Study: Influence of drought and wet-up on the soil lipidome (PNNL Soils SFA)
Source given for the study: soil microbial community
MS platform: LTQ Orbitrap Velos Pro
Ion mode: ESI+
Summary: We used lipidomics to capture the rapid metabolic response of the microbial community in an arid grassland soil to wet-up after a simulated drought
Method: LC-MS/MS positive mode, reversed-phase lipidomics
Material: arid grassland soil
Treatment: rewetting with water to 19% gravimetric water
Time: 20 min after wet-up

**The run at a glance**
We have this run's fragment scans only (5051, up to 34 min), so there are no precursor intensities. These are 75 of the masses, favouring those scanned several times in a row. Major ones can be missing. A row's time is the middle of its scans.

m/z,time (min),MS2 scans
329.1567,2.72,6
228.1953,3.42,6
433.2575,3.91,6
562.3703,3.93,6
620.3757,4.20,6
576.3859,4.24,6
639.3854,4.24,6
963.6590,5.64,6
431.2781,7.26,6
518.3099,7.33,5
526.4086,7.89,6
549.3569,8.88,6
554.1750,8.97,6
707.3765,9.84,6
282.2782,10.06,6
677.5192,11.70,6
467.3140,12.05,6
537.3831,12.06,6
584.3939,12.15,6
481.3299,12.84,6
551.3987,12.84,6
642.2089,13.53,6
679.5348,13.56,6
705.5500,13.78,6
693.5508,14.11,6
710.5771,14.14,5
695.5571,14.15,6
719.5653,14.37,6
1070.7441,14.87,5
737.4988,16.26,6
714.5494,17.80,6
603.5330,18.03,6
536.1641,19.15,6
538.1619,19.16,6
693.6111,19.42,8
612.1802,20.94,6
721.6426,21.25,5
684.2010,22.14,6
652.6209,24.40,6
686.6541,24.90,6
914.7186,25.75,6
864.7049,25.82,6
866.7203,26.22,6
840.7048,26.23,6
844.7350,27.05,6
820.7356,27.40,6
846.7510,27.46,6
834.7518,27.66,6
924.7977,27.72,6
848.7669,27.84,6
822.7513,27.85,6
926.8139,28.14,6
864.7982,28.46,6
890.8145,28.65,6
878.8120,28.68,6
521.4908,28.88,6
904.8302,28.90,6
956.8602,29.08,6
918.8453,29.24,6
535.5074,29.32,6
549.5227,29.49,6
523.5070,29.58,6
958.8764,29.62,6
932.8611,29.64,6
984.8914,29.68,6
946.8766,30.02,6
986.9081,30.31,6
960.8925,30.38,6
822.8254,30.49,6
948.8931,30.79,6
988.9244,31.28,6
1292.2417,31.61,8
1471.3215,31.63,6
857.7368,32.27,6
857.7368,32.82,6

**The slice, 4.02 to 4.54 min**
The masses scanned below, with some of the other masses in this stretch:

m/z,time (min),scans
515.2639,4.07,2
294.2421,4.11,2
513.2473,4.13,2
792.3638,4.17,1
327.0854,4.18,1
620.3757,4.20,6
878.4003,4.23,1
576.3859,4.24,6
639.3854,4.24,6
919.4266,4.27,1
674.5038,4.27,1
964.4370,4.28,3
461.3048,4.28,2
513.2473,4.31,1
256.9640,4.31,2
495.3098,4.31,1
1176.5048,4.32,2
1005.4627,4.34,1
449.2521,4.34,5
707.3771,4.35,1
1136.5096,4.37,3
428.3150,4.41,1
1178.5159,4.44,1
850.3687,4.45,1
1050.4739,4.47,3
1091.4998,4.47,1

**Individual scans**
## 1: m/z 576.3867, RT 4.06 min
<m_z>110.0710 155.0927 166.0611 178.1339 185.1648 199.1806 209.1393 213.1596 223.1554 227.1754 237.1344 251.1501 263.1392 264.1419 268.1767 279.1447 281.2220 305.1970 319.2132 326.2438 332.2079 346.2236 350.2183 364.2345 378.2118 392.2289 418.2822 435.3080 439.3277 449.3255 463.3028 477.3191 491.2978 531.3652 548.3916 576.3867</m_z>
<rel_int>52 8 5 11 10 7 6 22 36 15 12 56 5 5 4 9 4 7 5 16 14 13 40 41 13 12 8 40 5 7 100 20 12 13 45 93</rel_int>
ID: C29H50N7O5+; most likely C29H49N7O5 as [M+H]+. No structure assigned. Confidence 0.87.
Fragment ions: 110.0710 C5H8N3+; 155.0927 C6H11N4O+; 166.0611 C7H8N3O2+; 178.1339 C10H16N3+; 185.1648 C10H21N2O+; 199.1806 C11H23N2O+; 209.1393 C10H17N4O+; 213.1596 C11H21N2O2+; 223.1554 C11H19N4O+; 227.1754 C12H23N2O2+; 237.1344 C11H17N4O2+; 251.1501 C12H19N4O2+; 263.1392 C14H19N2O3+; 268.1767 C12H22N5O2+; 279.1447 C13H19N4O3+; 281.2220 C16H29N2O2+; 305.1970 C16H25N4O2+; 332.2079 C17H26N5O2+; 346.2236 C18H28N5O2+; 350.2183 C17H28N5O3+; 378.2118 C18H28N5O4+ (C11H22N2O lost); 392.2289 C19H30N5O4+ (C10H20N2O lost); 418.2822 C27H36N3O+; 491.2978 C24H39N6O5+ (C5H11N lost); 531.3652 C28H47N6O4+ (CH3NO lost); 548.3916 C28H50N7O4+ (CO lost); 576.3867 precursor

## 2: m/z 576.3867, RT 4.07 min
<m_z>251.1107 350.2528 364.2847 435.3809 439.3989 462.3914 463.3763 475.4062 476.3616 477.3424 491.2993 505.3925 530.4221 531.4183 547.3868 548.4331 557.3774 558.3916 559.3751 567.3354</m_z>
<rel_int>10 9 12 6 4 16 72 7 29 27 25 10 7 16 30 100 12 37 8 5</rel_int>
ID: Tentative composition C29H50N7O5+. This scan alone may not settle the call.

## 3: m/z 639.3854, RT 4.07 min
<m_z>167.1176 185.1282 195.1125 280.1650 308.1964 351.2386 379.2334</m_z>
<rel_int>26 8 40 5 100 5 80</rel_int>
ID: Tentative composition C34H51N6O6+. Confidence 0.82.
Fragment ions: 167.1176 C9H15N2O+; 185.1282 C9H17N2O2+; 195.1125 C10H15N2O2+; 280.1650 C14H22N3O3+; 308.1964 C16H26N3O3+; 351.2386 C18H31N4O3+; 379.2334 C19H31N4O4+

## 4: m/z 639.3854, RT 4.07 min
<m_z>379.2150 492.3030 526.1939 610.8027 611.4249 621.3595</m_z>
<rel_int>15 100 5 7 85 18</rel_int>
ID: Tentative composition C34H51N6O6+. This scan alone may not settle the call.

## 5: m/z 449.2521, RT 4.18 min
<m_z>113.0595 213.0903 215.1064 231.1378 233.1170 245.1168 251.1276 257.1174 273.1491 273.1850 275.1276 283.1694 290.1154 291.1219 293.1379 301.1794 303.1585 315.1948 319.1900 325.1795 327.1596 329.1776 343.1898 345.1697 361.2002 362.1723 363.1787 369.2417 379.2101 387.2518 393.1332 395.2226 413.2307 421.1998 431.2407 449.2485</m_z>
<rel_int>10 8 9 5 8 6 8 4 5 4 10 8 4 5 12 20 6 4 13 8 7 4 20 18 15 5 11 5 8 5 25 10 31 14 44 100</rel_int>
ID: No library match. No confident formula. Losses from the precursor: H2O to 431.2407, 2 H2O to 413.2307. Fragments with one fitting formula: 113.0595 C6H9O2+.

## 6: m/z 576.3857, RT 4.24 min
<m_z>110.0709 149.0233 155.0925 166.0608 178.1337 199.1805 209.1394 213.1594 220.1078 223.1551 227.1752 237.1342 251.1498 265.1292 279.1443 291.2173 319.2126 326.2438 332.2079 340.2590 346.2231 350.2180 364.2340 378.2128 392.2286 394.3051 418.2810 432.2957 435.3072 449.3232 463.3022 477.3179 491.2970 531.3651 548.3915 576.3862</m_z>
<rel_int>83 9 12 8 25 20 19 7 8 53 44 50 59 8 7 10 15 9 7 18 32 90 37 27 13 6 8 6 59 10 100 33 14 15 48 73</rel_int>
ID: C29H50N7O5+; most likely C29H49N7O5 as [M+H]+. No structure assigned. Confidence 0.88.
Fragment ions: 110.0709 C5H8N3+; 149.0233 C8H5O3+; 155.0925 C6H11N4O+; 166.0608 C7H8N3O2+; 178.1337 C10H16N3+; 199.1805 C11H23N2O+; 209.1394 C10H17N4O+; 213.1594 C11H21N2O2+; 220.1078 C11H14N3O2+; 223.1551 C11H19N4O+; 227.1752 C12H23N2O2+; 237.1342 C11H17N4O2+; 251.1498 C12H19N4O2+; 265.1292 C12H17N4O3+; 279.1443 C13H19N4O3+; 291.2173 C16H27N4O+; 319.2126 C17H27N4O2+; 326.2438 C17H32N3O3+; 332.2079 C17H26N5O2+; 340.2590 C18H34N3O3+; 346.2231 C18H28N5O2+; 350.2180 C17H28N5O3+; 364.2340 C18H30N5O3+; 378.2128 C18H28N5O4+ (C11H22N2O lost); 392.2286 C19H30N5O4+ (C10H20N2O lost); 394.3051 C22H40N3O3+ (C7H10N4O2 lost); 418.2810 C22H36N5O3+ (C7H14N2O2 lost); 432.2957 C23H38N5O3+ (C6H12N2O2 lost); 435.3072 C22H39N6O3+ (C7H11NO2 lost); 463.3022 C23H39N6O4+ (C6H11NO lost); 477.3179 C24H41N6O4+ (C5H9NO lost); 491.2970 C24H39N6O5+ (C5H11N lost); 531.3651 C28H47N6O4+ (CH3NO lost); 548.3915 C28H50N7O4+ (CO lost); 576.3862 precursor

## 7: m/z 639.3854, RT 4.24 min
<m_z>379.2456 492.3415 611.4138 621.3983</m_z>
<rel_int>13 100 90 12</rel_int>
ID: Tentative composition C34H51N6O6+. This scan alone may not settle the call. Confidence 0.81.
Fragment ions: 492.3415 C27H46N3O5+ (C7H5N3O lost)

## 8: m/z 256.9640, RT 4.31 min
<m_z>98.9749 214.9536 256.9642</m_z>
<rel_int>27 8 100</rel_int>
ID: Likely inorganic or metal-containing ion. Confidence 0.80.

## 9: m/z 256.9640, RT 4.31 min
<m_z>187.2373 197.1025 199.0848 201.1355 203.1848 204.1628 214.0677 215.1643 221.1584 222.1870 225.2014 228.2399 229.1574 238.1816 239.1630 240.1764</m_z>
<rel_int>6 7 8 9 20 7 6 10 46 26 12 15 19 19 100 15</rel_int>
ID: Likely inorganic or metal-containing ion. This scan alone may not settle the call. Confidence 0.78.

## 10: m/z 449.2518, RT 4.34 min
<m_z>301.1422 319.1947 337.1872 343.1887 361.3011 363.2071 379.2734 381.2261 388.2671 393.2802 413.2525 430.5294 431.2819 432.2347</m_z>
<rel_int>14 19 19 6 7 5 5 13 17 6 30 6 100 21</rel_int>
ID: Ion formula C25H37O7+; adduct and structure open. This scan alone may not settle the call. Much of the strong signal is not assigned to this ion.

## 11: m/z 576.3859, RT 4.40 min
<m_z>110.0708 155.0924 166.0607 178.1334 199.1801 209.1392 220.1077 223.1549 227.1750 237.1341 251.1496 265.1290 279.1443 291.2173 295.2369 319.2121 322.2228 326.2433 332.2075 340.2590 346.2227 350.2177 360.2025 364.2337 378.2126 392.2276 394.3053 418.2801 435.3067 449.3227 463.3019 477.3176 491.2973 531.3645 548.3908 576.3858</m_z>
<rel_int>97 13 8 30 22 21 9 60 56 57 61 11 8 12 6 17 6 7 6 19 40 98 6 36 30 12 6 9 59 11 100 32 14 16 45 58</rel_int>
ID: C29H50N7O5+; most likely C29H49N7O5 as [M+H]+. No structure assigned. Confidence 0.88.
Fragment ions: 110.0708 C5H8N3+; 155.0924 C6H11N4O+; 166.0607 C7H8N3O2+; 178.1334 C10H16N3+; 199.1801 C11H23N2O+; 209.1392 C10H17N4O+; 220.1077 C11H14N3O2+; 223.1549 C11H19N4O+; 227.1750 C12H23N2O2+; 237.1341 C11H17N4O2+; 251.1496 C12H19N4O2+; 265.1290 C12H17N4O3+; 279.1443 C13H19N4O3+; 291.2173 C16H27N4O+; 295.2369 C17H31N2O2+; 319.2121 C17H27N4O2+; 322.2228 C16H28N5O2+; 326.2433 C17H32N3O3+; 332.2075 C17H26N5O2+; 340.2590 C18H34N3O3+; 346.2227 C18H28N5O2+; 350.2177 C17H28N5O3+; 360.2025 C18H26N5O3+; 364.2337 C18H30N5O3+; 378.2126 C18H28N5O4+ (C11H22N2O lost); 392.2276 C19H30N5O4+ (C10H20N2O lost); 394.3053 C22H40N3O3+ (C7H10N4O2 lost); 418.2801 C22H36N5O3+ (C7H14N2O2 lost); 435.3067 C22H39N6O3+ (C7H11NO2 lost); 449.3227 C23H41N6O3+ (C6H9NO2 lost); 463.3019 C23H39N6O4+ (C6H11NO lost); 477.3176 C24H41N6O4+ (C5H9NO lost); 491.2973 C24H39N6O5+ (C5H11N lost); 531.3645 C28H47N6O4+ (CH3NO lost); 548.3908 C28H50N7O4+ (CO lost); 576.3858 precursor

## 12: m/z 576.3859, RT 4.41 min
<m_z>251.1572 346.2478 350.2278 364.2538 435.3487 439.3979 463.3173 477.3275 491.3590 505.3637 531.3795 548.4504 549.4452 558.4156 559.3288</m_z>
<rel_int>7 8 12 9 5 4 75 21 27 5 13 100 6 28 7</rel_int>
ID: Tentative composition C29H50N7O5+. This scan alone may not settle the call.

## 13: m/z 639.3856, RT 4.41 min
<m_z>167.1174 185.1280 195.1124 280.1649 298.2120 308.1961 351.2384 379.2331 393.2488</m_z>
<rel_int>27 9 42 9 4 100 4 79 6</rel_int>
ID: Tentative composition C34H51N6O6+. Confidence 0.82.
Fragment ions: 167.1174 C9H15N2O+; 185.1280 C9H17N2O2+; 195.1124 C10H15N2O2+; 280.1649 C14H22N3O3+; 298.2120 C15H28N3O3+; 308.1961 C16H26N3O3+; 351.2384 C18H31N4O3+; 379.2331 C19H31N4O4+; 393.2488 C20H33N4O4+

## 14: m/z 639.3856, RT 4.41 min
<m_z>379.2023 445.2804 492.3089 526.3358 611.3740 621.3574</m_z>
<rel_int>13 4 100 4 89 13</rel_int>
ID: Tentative composition C34H51N6O6+. This scan alone may not settle the call.

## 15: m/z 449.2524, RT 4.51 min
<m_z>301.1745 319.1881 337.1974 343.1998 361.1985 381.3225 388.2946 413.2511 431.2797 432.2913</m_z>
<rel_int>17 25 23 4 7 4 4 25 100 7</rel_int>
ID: Tentative composition C25H37O7+. Much of the strong signal is not assigned to this ion.

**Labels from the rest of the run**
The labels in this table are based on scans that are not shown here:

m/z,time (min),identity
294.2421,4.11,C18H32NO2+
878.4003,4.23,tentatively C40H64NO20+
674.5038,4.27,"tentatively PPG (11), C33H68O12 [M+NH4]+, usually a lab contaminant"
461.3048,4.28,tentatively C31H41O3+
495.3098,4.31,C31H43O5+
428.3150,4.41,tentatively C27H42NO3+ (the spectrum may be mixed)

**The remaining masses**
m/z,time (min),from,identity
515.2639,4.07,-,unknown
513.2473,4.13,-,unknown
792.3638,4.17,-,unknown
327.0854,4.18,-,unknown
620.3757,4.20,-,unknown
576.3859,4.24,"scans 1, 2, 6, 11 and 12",probably C29H49N7O5 [M+H]+
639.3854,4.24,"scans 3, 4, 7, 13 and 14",tentatively C34H51N6O6+
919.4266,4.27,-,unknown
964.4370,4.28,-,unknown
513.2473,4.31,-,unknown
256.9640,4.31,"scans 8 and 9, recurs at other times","probably an inorganic or metal-containing ion (perhaps background, or a peak's tail)"
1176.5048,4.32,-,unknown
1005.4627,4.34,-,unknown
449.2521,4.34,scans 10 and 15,probably C25H37O7+ (the spectrum may be mixed)
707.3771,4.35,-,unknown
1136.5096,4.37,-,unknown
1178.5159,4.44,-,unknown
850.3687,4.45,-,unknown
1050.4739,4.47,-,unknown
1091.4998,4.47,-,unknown